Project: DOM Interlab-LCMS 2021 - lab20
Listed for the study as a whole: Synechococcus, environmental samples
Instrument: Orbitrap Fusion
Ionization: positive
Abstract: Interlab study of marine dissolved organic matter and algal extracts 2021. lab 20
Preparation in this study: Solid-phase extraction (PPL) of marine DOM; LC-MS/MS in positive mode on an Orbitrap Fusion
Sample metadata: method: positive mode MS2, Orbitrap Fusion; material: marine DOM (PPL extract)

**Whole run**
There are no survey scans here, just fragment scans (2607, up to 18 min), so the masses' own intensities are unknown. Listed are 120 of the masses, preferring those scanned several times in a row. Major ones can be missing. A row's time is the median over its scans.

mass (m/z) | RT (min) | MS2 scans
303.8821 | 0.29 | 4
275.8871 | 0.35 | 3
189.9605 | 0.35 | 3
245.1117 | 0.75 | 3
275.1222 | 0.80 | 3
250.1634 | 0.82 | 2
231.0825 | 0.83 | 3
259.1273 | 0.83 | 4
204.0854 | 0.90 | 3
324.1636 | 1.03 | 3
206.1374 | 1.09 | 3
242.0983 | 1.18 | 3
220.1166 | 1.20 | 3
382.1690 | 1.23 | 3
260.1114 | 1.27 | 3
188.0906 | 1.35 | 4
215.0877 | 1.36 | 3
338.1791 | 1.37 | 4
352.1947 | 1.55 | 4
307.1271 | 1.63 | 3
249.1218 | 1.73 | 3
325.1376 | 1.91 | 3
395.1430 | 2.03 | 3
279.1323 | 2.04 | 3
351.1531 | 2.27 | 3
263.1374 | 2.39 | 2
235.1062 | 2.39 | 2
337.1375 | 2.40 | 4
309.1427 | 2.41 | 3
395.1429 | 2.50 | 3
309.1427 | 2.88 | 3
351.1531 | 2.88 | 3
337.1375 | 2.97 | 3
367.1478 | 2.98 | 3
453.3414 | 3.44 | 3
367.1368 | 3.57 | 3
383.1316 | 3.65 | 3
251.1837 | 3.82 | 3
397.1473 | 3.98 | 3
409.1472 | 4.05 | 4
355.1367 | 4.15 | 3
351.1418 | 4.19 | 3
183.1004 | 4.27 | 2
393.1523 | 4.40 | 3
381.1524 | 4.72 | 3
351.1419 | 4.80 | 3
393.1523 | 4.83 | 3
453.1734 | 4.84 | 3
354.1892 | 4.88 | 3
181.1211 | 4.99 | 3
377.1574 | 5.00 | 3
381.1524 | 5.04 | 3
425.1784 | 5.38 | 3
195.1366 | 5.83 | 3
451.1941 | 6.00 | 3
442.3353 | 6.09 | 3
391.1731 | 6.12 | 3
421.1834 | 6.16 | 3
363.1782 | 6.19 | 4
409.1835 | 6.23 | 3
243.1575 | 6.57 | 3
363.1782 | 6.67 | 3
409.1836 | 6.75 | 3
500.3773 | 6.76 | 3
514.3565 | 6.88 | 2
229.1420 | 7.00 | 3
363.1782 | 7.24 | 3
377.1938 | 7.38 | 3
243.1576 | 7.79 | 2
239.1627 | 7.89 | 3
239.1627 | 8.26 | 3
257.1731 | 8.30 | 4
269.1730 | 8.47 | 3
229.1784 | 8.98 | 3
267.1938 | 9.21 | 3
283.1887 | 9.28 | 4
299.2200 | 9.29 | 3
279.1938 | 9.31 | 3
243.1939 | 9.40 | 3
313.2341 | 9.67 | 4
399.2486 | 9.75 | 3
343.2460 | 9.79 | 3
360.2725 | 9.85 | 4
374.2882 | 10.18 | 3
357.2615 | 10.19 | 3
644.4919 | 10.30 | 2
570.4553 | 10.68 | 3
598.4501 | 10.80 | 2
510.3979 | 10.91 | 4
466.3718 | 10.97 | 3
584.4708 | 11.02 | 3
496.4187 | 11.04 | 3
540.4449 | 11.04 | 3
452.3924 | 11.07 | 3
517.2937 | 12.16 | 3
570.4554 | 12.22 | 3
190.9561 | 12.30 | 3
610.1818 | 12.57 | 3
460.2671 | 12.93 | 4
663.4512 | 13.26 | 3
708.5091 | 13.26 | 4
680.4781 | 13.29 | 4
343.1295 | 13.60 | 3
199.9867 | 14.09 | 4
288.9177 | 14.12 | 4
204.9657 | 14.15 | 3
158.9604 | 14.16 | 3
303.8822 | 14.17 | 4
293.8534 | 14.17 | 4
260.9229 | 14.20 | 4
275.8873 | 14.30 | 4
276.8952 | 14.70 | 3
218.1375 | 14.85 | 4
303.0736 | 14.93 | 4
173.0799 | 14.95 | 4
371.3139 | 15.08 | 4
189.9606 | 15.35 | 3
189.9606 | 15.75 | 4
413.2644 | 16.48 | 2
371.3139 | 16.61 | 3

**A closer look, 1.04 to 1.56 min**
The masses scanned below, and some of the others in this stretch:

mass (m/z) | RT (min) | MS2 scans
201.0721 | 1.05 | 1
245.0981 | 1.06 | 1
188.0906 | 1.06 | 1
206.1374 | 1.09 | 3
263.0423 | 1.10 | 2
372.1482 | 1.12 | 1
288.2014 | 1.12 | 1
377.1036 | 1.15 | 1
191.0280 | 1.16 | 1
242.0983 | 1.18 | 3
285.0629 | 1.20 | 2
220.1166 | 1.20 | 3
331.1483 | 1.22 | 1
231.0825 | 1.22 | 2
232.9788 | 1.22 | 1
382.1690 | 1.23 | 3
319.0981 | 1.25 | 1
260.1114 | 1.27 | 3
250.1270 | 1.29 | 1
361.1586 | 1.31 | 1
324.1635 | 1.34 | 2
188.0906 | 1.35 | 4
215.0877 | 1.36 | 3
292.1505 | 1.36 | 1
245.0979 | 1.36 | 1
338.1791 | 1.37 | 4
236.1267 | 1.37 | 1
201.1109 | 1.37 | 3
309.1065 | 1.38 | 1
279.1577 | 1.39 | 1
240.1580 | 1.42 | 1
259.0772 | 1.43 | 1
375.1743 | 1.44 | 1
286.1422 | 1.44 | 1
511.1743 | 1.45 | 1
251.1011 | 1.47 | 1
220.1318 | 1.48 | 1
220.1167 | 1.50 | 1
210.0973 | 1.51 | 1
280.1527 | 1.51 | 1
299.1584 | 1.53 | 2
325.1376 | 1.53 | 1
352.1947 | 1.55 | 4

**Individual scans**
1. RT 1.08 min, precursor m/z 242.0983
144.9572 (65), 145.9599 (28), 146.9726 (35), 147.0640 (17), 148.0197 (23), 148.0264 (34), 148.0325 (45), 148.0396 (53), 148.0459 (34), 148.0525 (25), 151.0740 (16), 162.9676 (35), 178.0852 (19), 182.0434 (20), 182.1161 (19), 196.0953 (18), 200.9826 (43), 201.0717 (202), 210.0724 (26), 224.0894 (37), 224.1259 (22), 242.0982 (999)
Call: Ion formula C9H17NNaO5+; adduct and structure open. This ion alone may not settle the call.

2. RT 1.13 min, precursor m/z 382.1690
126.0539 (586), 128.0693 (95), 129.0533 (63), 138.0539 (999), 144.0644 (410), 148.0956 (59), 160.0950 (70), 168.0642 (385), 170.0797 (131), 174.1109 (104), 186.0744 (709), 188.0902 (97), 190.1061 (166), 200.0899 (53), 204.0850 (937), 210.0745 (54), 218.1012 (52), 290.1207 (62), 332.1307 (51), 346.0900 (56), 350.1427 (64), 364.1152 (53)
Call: [M+H]+ of C15H27NO10; a weak lead is alpha-Fucp-(1->3)-GlcpNAcOMe, COC1OC(CO)C(O)C(OC2OC(C)C(O)C(O)C2O)C1NC(C)=O or something close to it. (p = 0.51). Likely class: Organooxygen compounds.
Structure candidates for C15H27NO10 [M+H]+, most likely first: alpha-Fucp-(1->3)-GlcpNAcOMe, COC1OC(CO)C(O)C(OC2OC(C)C(O)C(O)C2O)C1NC(C)=O 14%; COC1OC(CO)C(OC2OC(C)C(O)C(O)C2O)C(O)C1NC(C)=O 4%; COC1OC(COC2OC(C)C(O)C(O)C2O)C(O)C(O)C1NC(C)=O 3%; not listed 79%
Peak formulas, by exact mass: m/z 126.0539 C6H8NO2+; m/z 128.0693 C6H10NO2+; m/z 129.0533 C6H9O3+; m/z 138.0539 C7H8NO2+; m/z 144.0644 C6H10NO3+; m/z 148.0956 C6H14NO3+; m/z 160.0950 C7H14NO3+; m/z 168.0642 C8H10NO3+; m/z 170.0797 C8H12NO3+; m/z 174.1109 C8H16NO3+; m/z 186.0744 C8H12NO4+; m/z 188.0902 C8H14NO4+; m/z 190.1061 C8H16NO4+; m/z 200.0899 C9H14NO4+; m/z 204.0850 C8H14NO5+; m/z 210.0745 C10H12NO4+; m/z 218.1012 C9H16NO5+; m/z 290.1207 C12H20NO7+; m/z 332.1307 C14H22NO8+; m/z 350.1427 C14H24NO9+

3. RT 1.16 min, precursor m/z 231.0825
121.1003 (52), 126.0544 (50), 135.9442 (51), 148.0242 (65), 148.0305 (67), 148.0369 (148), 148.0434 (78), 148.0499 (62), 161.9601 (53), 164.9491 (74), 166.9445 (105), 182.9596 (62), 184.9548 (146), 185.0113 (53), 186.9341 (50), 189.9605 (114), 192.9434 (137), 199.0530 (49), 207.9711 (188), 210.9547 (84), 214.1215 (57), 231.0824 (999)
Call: Ion formula probably C8H16NaO6+. The call may need more than this one scan.

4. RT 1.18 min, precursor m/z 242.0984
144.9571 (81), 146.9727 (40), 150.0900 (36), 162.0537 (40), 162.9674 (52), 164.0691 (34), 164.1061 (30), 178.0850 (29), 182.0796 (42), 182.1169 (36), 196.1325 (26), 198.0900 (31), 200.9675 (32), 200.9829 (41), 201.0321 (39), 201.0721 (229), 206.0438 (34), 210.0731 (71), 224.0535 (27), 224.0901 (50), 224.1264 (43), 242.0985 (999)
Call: Ion formula probably C9H17NNaO5+.

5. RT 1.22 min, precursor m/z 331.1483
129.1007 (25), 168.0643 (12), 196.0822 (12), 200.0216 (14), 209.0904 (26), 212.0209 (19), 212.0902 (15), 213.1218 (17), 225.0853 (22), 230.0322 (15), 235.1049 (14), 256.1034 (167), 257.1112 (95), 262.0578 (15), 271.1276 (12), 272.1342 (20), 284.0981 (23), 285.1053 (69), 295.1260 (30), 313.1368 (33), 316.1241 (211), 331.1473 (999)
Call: Ion C14H23N2O7+, likely [M+H]+ of C14H22N2O7; structure open. (p = 0.97). Likely class: Carboxylic acids and derivatives.
Peak formulas, by exact mass: m/z 129.1007 C6H13N2O+; m/z 168.0643 C8H10NO3+; m/z 209.0904 C10H13N2O3+; m/z 212.0902 C10H14NO4+; m/z 213.1218 C10H17N2O3+; m/z 225.0853 C10H13N2O4+; m/z 256.1034 C11H16N2O5+•; m/z 257.1112 C11H17N2O5+; m/z 271.1276 C12H19N2O5+; m/z 284.0981 C12H16N2O6+•; m/z 285.1053 C12H17N2O6+; m/z 295.1260 C14H19N2O5+; m/z 313.1368 C14H21N2O6+; m/z 316.1241 C13H20N2O7+•; m/z 331.1473 C14H23N2O7+ (precursor)

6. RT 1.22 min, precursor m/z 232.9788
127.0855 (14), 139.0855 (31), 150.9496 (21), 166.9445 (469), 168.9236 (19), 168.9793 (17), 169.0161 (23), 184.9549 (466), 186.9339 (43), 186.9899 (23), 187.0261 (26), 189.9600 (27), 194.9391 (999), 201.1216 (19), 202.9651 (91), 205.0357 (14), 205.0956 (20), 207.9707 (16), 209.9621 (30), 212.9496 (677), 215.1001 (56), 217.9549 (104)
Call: Reads as inorganic or metal-containing ion. (p = 0.80)

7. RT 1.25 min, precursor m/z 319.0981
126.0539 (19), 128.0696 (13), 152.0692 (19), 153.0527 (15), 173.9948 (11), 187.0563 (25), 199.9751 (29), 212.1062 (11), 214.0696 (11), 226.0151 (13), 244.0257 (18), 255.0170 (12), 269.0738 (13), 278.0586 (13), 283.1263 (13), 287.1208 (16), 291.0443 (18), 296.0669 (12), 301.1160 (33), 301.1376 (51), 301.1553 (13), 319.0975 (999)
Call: Mass differences fit C5H8O4 to 187.0563. Fragments with one fitting formula: 152.0692 C8H10NO2+.

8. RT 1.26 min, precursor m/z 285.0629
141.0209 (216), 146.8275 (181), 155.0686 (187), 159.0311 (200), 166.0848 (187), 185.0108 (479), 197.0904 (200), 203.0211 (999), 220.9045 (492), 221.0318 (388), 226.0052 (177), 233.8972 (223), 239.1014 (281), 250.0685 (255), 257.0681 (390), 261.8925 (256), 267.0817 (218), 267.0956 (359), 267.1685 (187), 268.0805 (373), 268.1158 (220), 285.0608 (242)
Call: Mass differences fit CO to 257.0681. Fragments with one fitting formula: 155.0686 C8H11O3+.

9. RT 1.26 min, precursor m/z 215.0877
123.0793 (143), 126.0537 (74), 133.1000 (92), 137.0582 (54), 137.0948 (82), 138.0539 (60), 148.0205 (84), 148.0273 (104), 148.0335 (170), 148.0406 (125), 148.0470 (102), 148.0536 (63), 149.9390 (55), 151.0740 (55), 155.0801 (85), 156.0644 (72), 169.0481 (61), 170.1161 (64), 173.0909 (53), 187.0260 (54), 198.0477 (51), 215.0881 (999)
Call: Ion formula probably C8H16NaO5+. The call may need more than this one scan.

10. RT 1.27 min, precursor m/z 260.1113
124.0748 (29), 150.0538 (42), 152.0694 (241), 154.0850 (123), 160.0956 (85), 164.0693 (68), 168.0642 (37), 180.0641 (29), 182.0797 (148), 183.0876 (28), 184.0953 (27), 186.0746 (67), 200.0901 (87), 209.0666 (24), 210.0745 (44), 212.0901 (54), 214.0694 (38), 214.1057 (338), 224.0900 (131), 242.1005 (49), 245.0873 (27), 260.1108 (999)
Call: Ion C11H18NO6+, likely [M+H]+ of C11H17NO6; structure open. (p = 0.96).
Peak formulas, by exact mass: m/z 124.0748 C7H10NO+; m/z 150.0538 C8H8NO2+; m/z 152.0694 C8H10NO2+; m/z 154.0850 C8H12NO2+; m/z 160.0956 C7H14NO3+; m/z 164.0693 C9H10NO2+; m/z 168.0642 C8H10NO3+; m/z 180.0641 C9H10NO3+; m/z 182.0797 C9H12NO3+; m/z 184.0953 C9H14NO3+; m/z 186.0746 C8H12NO4+; m/z 200.0901 C9H14NO4+; m/z 210.0745 C10H12NO4+; m/z 212.0901 C10H14NO4+; m/z 214.0694 C9H12NO5+; m/z 214.1057 C10H16NO4+; m/z 224.0900 C11H14NO4+; m/z 242.1005 C11H16NO5+; m/z 260.1108 C11H18NO6+ (precursor)

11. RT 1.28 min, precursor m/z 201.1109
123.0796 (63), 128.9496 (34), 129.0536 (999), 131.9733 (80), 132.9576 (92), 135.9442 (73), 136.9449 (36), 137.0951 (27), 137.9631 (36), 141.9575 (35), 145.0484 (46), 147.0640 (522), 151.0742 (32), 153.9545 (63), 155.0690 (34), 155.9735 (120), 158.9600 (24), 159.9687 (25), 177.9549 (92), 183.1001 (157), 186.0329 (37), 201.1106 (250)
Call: Ion C10H17O4+, likely [M+H]+ of C10H16O4; structure open. (p = 0.84).
Peak formulas, by exact mass: m/z 123.0796 C8H11O+; m/z 129.0536 C6H9O3+; m/z 145.0484 C6H9O4+; m/z 147.0640 C6H11O4+; m/z 183.1001 C10H15O3+; m/z 201.1106 C10H17O4+ (precursor)

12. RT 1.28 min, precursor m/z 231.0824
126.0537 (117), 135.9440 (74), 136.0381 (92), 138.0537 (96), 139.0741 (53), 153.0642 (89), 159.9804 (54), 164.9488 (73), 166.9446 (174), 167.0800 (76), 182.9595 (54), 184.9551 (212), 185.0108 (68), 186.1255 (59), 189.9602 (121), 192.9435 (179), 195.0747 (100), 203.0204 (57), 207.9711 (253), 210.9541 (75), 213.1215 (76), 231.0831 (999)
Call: Ion formula probably C8H16NaO6+. The call may need more than this one scan.

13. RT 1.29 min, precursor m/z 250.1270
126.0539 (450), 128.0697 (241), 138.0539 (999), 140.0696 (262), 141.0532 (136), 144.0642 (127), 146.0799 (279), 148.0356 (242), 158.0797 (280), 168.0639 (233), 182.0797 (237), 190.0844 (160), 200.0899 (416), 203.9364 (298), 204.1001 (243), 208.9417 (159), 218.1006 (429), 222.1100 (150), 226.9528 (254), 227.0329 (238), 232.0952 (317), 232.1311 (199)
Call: Ion C10H20NO6+, likely [M+H]+ of C10H19NO6; structure open. (p = 0.85).
Peak formulas, by exact mass: m/z 126.0539 C6H8NO2+; m/z 128.0697 C6H10NO2+; m/z 138.0539 C7H8NO2+; m/z 140.0696 C7H10NO2+; m/z 141.0532 C7H9O3+; m/z 144.0642 C6H10NO3+; m/z 146.0799 C6H12NO3+; m/z 158.0797 C7H12NO3+; m/z 168.0639 C8H10NO3+; m/z 182.0797 C9H12NO3+; m/z 200.0899 C9H14NO4+; m/z 218.1006 C9H16NO5+

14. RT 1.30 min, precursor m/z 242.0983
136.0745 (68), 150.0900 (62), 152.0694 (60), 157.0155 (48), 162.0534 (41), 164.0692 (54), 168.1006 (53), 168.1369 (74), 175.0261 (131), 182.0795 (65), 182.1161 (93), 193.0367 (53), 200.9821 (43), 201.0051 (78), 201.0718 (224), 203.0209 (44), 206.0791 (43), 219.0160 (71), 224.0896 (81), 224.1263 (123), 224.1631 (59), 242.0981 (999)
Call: Ion formula C9H17NNaO5+; adduct and structure open. This ion alone may not settle the call.

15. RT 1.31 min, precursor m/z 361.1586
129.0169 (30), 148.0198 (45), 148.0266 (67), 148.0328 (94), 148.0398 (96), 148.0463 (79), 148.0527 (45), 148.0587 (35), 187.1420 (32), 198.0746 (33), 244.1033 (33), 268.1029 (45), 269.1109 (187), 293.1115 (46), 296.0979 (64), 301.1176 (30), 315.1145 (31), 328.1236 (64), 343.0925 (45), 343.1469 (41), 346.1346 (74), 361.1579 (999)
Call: Ion C15H25N2O8+, likely [M+H]+ of C15H24N2O8; structure open. (p = 0.91). Likely class: Carboxylic acids and derivatives. This scan alone may not settle the call.
Peak formulas, by exact mass: m/z 129.0169 C5H5O4+; m/z 148.0587 C5H10NO4+; m/z 187.1420 C9H19N2O2+; m/z 198.0746 C9H12NO4+; m/z 244.1033 C10H16N2O5+•; m/z 268.1029 C12H16N2O5+•; m/z 269.1109 C12H17N2O5+; m/z 293.1115 C14H17N2O5+; m/z 296.0979 C13H16N2O6+•; m/z 328.1236 C14H20N2O7+•; m/z 343.1469 C15H23N2O7+; m/z 346.1346 C14H22N2O8+•; m/z 361.1579 C15H25N2O8+ (precursor)

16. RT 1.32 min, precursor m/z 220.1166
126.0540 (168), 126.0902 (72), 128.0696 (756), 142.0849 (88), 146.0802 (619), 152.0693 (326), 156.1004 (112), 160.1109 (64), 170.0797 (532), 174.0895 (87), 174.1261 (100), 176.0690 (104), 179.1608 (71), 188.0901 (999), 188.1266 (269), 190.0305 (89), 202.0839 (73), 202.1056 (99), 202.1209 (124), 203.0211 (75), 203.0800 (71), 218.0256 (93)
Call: Ion C9H18NO5+, likely [M+H]+ of C9H17NO5; structure open. (p = 0.96).
Peak formulas, by exact mass: m/z 126.0540 C6H8NO2+; m/z 126.0902 C7H12NO+; m/z 128.0696 C6H10NO2+; m/z 142.0849 C7H12NO2+; m/z 146.0802 C6H12NO3+; m/z 152.0693 C8H10NO2+; m/z 156.1004 C8H14NO2+; m/z 170.0797 C8H12NO3+; m/z 188.0901 C8H14NO4+; m/z 202.1056 C9H16NO4+

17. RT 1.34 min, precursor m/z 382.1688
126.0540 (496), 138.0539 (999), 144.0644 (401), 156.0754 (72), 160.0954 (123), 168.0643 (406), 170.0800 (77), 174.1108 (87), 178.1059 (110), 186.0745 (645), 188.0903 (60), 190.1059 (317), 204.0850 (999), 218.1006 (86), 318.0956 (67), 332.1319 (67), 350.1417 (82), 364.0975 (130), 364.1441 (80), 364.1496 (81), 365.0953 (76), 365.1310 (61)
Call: Ion C15H28NO10+, likely [M+H]+ of C15H27NO10; structure open. (p = 0.75).
Structure candidates for C15H27NO10 [M+H]+, most likely first: alpha-Fucp-(1->3)-GlcpNAcOMe, COC1OC(CO)C(O)C(OC2OC(C)C(O)C(O)C2O)C1NC(C)=O 10%; COC1OC(CO)C(OC2OC(C)C(O)C(O)C2O)C(O)C1NC(C)=O 4%; not listed 86%
Peak formulas, by exact mass: m/z 126.0540 C6H8NO2+; m/z 138.0539 C7H8NO2+; m/z 144.0644 C6H10NO3+; m/z 160.0954 C7H14NO3+; m/z 168.0643 C8H10NO3+; m/z 170.0800 C8H12NO3+; m/z 174.1108 C8H16NO3+; m/z 178.1059 C7H16NO4+; m/z 186.0745 C8H12NO4+; m/z 188.0903 C8H14NO4+; m/z 190.1059 C8H16NO4+; m/z 204.0850 C8H14NO5+; m/z 218.1006 C9H16NO5+; m/z 332.1319 C14H22NO8+; m/z 350.1417 C14H24NO9+

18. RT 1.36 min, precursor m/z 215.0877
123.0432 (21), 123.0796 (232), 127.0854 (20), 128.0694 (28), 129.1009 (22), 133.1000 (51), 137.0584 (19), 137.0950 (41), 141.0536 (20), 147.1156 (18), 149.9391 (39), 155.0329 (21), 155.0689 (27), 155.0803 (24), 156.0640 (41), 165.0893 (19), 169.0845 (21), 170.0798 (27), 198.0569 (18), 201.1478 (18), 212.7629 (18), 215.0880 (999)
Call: Fragments with one fitting formula: 170.0798 C8H12NO3+, 156.0640 C7H10NO3+, 155.0803 C7H11N2O2+, 155.0329 C7H7O4+, 141.0536 C7H9O3+.

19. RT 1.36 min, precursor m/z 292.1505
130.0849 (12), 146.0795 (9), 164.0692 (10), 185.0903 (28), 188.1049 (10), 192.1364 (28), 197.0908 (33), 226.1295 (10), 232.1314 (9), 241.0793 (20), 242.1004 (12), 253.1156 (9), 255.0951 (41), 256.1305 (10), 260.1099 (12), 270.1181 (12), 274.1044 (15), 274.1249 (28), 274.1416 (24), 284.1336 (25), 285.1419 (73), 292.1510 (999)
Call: Fragments with one fitting formula: 146.0795 C6H12NO3+, 130.0849 C6H12NO2+.

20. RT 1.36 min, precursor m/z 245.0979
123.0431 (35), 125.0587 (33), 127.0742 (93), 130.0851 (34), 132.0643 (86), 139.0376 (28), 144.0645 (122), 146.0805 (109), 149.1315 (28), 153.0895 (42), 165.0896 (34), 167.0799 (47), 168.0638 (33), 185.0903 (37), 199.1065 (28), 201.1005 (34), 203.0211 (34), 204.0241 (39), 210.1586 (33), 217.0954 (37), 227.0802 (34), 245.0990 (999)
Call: Formula candidates: C7H13N6O4+, score 0.08. Fragments with one fitting formula: 168.0638 C8H10NO3+, 167.0799 C8H11N2O2+.

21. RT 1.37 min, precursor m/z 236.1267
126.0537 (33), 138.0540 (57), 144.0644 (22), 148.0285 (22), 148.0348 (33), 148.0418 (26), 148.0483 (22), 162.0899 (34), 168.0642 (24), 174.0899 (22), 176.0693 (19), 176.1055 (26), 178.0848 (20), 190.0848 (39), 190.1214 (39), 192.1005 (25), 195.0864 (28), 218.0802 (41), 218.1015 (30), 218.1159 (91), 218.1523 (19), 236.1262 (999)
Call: Ion formula C13H18NO3+; adduct and structure open. (p = 0.98).
Peak formulas, by exact mass: m/z 126.0537 C6H8NO2+; m/z 138.0540 C7H8NO2+; m/z 144.0644 C6H10NO3+; m/z 162.0899 C10H12NO+; m/z 168.0642 C8H10NO3+; m/z 174.0899 C11H12NO+; m/z 176.0693 C10H10NO2+; m/z 176.1055 C11H14NO+; m/z 178.0848 C10H12NO2+; m/z 190.0848 C11H12NO2+; m/z 190.1214 C12H16NO+; m/z 192.1005 C11H14NO2+; m/z 218.1159 C13H16NO2+; m/z 236.1262 C13H18NO3+ (precursor)

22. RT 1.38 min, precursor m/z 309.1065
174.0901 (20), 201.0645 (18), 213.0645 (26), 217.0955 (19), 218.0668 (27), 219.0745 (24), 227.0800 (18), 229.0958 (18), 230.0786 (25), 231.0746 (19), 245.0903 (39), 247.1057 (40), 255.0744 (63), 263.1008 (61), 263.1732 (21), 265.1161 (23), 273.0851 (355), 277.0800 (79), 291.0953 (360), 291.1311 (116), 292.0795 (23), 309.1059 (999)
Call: Ion C14H17N2O6+, likely [M+H]+ of C14H16N2O6; structure open. (p = 0.86).
Peak formulas, by exact mass: m/z 174.0901 C11H12NO+; m/z 201.0645 C11H9N2O2+; m/z 213.0645 C12H9N2O2+; m/z 217.0955 C12H13N2O2+; m/z 219.0745 C11H11N2O3+; m/z 227.0800 C13H11N2O2+; m/z 229.0958 C13H13N2O2+; m/z 230.0786 C13H12NO3+; m/z 231.0746 C12H11N2O3+; m/z 245.0903 C13H13N2O3+; m/z 247.1057 C13H15N2O3+; m/z 255.0744 C14H11N2O3+; m/z 263.1008 C13H15N2O4+; m/z 265.1161 C13H17N2O4+; m/z 273.0851 C14H13N2O4+; m/z 277.0800 C13H13N2O5+; m/z 291.0953 C14H15N2O5+; m/z 292.0795 C14H14NO6+; m/z 309.1059 C14H17N2O6+ (precursor)

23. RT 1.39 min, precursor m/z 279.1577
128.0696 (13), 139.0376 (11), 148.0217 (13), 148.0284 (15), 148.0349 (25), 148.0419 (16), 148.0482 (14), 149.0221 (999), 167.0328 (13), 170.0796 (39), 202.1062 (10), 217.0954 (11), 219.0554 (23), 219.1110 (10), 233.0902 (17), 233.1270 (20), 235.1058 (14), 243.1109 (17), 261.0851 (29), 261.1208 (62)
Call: Ion C16H23O4+, likely [M+H]+ of C16H22O4; structure open. (p = 0.83). Likely class: Benzene and substituted derivatives.
Structure candidates for C16H22O4 [M+H]+, most likely first: Diisobutyl phthalate, CC(C)COC(=O)c1ccccc1C(=O)OCC(C)C 17%; Dibutyl phthalate, CCCCOC(=O)c1ccccc1C(=O)OCCCC 9%; Octyl hydrogen phthalate, CCCCCCCCOC(=O)c1ccccc1C(=O)O 6%; not listed 68%
Peak formulas, by exact mass: m/z 149.0221 C8H5O3+

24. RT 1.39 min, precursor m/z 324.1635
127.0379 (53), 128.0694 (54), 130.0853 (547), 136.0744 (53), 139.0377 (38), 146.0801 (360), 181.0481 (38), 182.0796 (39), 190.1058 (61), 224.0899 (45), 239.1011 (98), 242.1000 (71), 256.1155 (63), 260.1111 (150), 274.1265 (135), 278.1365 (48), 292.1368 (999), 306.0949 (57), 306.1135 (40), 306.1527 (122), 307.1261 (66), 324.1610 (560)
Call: Ion formula C13H26NO8+; adduct and structure open. (p = 1.00).
Peak formulas, by exact mass: m/z 127.0379 C6H7O3+; m/z 128.0694 C6H10NO2+; m/z 130.0853 C6H12NO2+; m/z 136.0744 C8H10NO+; m/z 146.0801 C6H12NO3+; m/z 190.1058 C8H16NO4+; m/z 224.0899 C11H14NO4+; m/z 242.1000 C11H16NO5+; m/z 256.1155 C12H18NO5+; m/z 260.1111 C11H18NO6+; m/z 274.1265 C12H20NO6+; m/z 292.1368 C12H22NO7+; m/z 306.1527 C13H24NO7+; m/z 324.1610 C13H26NO8+ (precursor)

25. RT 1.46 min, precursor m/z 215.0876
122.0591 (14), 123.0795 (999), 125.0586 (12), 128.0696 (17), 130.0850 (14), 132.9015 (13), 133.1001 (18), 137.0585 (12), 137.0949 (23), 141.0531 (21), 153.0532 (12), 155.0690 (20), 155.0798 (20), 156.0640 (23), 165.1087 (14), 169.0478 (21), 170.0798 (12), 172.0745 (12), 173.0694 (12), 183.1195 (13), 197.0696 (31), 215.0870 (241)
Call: Formula candidates: C8H16NaO5+, score 0.08.

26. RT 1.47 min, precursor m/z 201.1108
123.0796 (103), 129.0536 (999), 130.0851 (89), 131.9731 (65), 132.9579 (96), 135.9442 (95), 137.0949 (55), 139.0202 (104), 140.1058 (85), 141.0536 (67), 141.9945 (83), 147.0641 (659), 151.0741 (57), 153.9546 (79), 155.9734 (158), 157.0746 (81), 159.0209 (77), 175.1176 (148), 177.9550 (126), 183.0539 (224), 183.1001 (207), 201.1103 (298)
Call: Ion C10H17O4+, likely [M+H]+ of C10H16O4; structure open. (p = 0.81).
Peak formulas, by exact mass: m/z 123.0796 C8H11O+; m/z 129.0536 C6H9O3+; m/z 137.0949 C9H13O+; m/z 141.0536 C7H9O3+; m/z 147.0641 C6H11O4+; m/z 151.0741 C9H11O2+; m/z 183.1001 C10H15O3+; m/z 201.1103 C10H17O4+ (precursor)

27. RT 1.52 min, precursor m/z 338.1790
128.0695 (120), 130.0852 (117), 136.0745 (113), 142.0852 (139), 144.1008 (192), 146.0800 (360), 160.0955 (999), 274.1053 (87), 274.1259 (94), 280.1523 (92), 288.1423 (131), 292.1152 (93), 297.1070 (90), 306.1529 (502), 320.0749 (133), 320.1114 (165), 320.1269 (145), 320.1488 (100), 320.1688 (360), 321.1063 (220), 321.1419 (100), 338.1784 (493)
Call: Ion C14H28NO8+, likely [M+H]+ of C14H27NO8; structure open. (p = 0.93).
Peak formulas, by exact mass: m/z 128.0695 C6H10NO2+; m/z 130.0852 C6H12NO2+; m/z 136.0745 C8H10NO+; m/z 142.0852 C7H12NO2+; m/z 144.1008 C7H14NO2+; m/z 146.0800 C6H12NO3+; m/z 160.0955 C7H14NO3+; m/z 274.1259 C12H20NO6+; m/z 288.1423 C13H22NO6+; m/z 306.1529 C13H24NO7+; m/z 320.1688 C14H26NO7+; m/z 338.1784 C14H28NO8+ (precursor)

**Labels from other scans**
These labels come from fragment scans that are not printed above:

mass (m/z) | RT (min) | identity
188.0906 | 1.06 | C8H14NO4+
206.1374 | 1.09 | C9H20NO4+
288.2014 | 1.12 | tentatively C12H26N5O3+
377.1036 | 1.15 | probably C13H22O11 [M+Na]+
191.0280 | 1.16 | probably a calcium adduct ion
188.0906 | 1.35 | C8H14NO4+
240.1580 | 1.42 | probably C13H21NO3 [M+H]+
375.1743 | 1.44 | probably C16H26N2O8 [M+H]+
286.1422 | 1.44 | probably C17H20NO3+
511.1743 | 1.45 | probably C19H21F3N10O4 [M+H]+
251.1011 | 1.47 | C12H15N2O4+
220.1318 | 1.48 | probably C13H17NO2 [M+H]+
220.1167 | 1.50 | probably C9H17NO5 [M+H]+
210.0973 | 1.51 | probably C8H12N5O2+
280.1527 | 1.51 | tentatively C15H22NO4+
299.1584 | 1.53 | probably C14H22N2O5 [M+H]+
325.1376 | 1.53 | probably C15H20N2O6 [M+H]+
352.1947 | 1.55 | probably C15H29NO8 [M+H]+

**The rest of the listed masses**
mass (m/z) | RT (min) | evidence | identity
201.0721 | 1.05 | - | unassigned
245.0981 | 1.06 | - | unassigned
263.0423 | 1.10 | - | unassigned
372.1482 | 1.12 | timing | probably [M+NH4]+ of the molecule that gives 377.1036 (C13H22O11)
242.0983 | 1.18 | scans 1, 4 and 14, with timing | probably [M+Na]+ of the molecule that gives 220.1166 (C9H17NO5)
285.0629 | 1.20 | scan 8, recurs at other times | unassigned (perhaps background, or a peak's tail)
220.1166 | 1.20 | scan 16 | probably C9H17NO5 [M+H]+
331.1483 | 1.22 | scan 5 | probably C14H22N2O7 [M+H]+
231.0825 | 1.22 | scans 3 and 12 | tentatively C8H16NaO6+
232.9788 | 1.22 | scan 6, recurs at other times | probably an inorganic or metal-containing ion (perhaps background, or a peak's tail)
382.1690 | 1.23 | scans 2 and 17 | tentatively alpha-Fucp-(1->3)-GlcpNAcOMe or an isomer, C15H27NO10 [M+H]+
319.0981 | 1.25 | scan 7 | unassigned
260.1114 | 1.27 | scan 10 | probably C11H17NO6 [M+H]+
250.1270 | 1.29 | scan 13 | probably C10H19NO6 [M+H]+
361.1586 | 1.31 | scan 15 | probably C15H24N2O8 [M+H]+
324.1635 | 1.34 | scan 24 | C13H26NO8+
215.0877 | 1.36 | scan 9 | tentatively C8H16NaO5+
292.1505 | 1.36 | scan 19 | unassigned
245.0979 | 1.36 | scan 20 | unassigned
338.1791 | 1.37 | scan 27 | probably C14H27NO8 [M+H]+
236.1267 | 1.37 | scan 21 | C13H18NO3+
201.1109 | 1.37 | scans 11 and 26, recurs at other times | probably C10H16O4 [M+H]+ (perhaps background, or a peak's tail)
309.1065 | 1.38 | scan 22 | probably C14H16N2O6 [M+H]+
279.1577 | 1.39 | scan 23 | probably C16H22O4 [M+H]+
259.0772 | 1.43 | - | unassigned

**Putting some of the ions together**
- At 1.15 min, 2 masses probably come from one molecule, C13H22O11: 377.1036 [M+Na]+ and 372.1482 [M+NH4]+.
- At 1.20 min, 2 masses probably come from one molecule, C9H17NO5: 220.1166 [M+H]+ and 242.0983 [M+Na]+.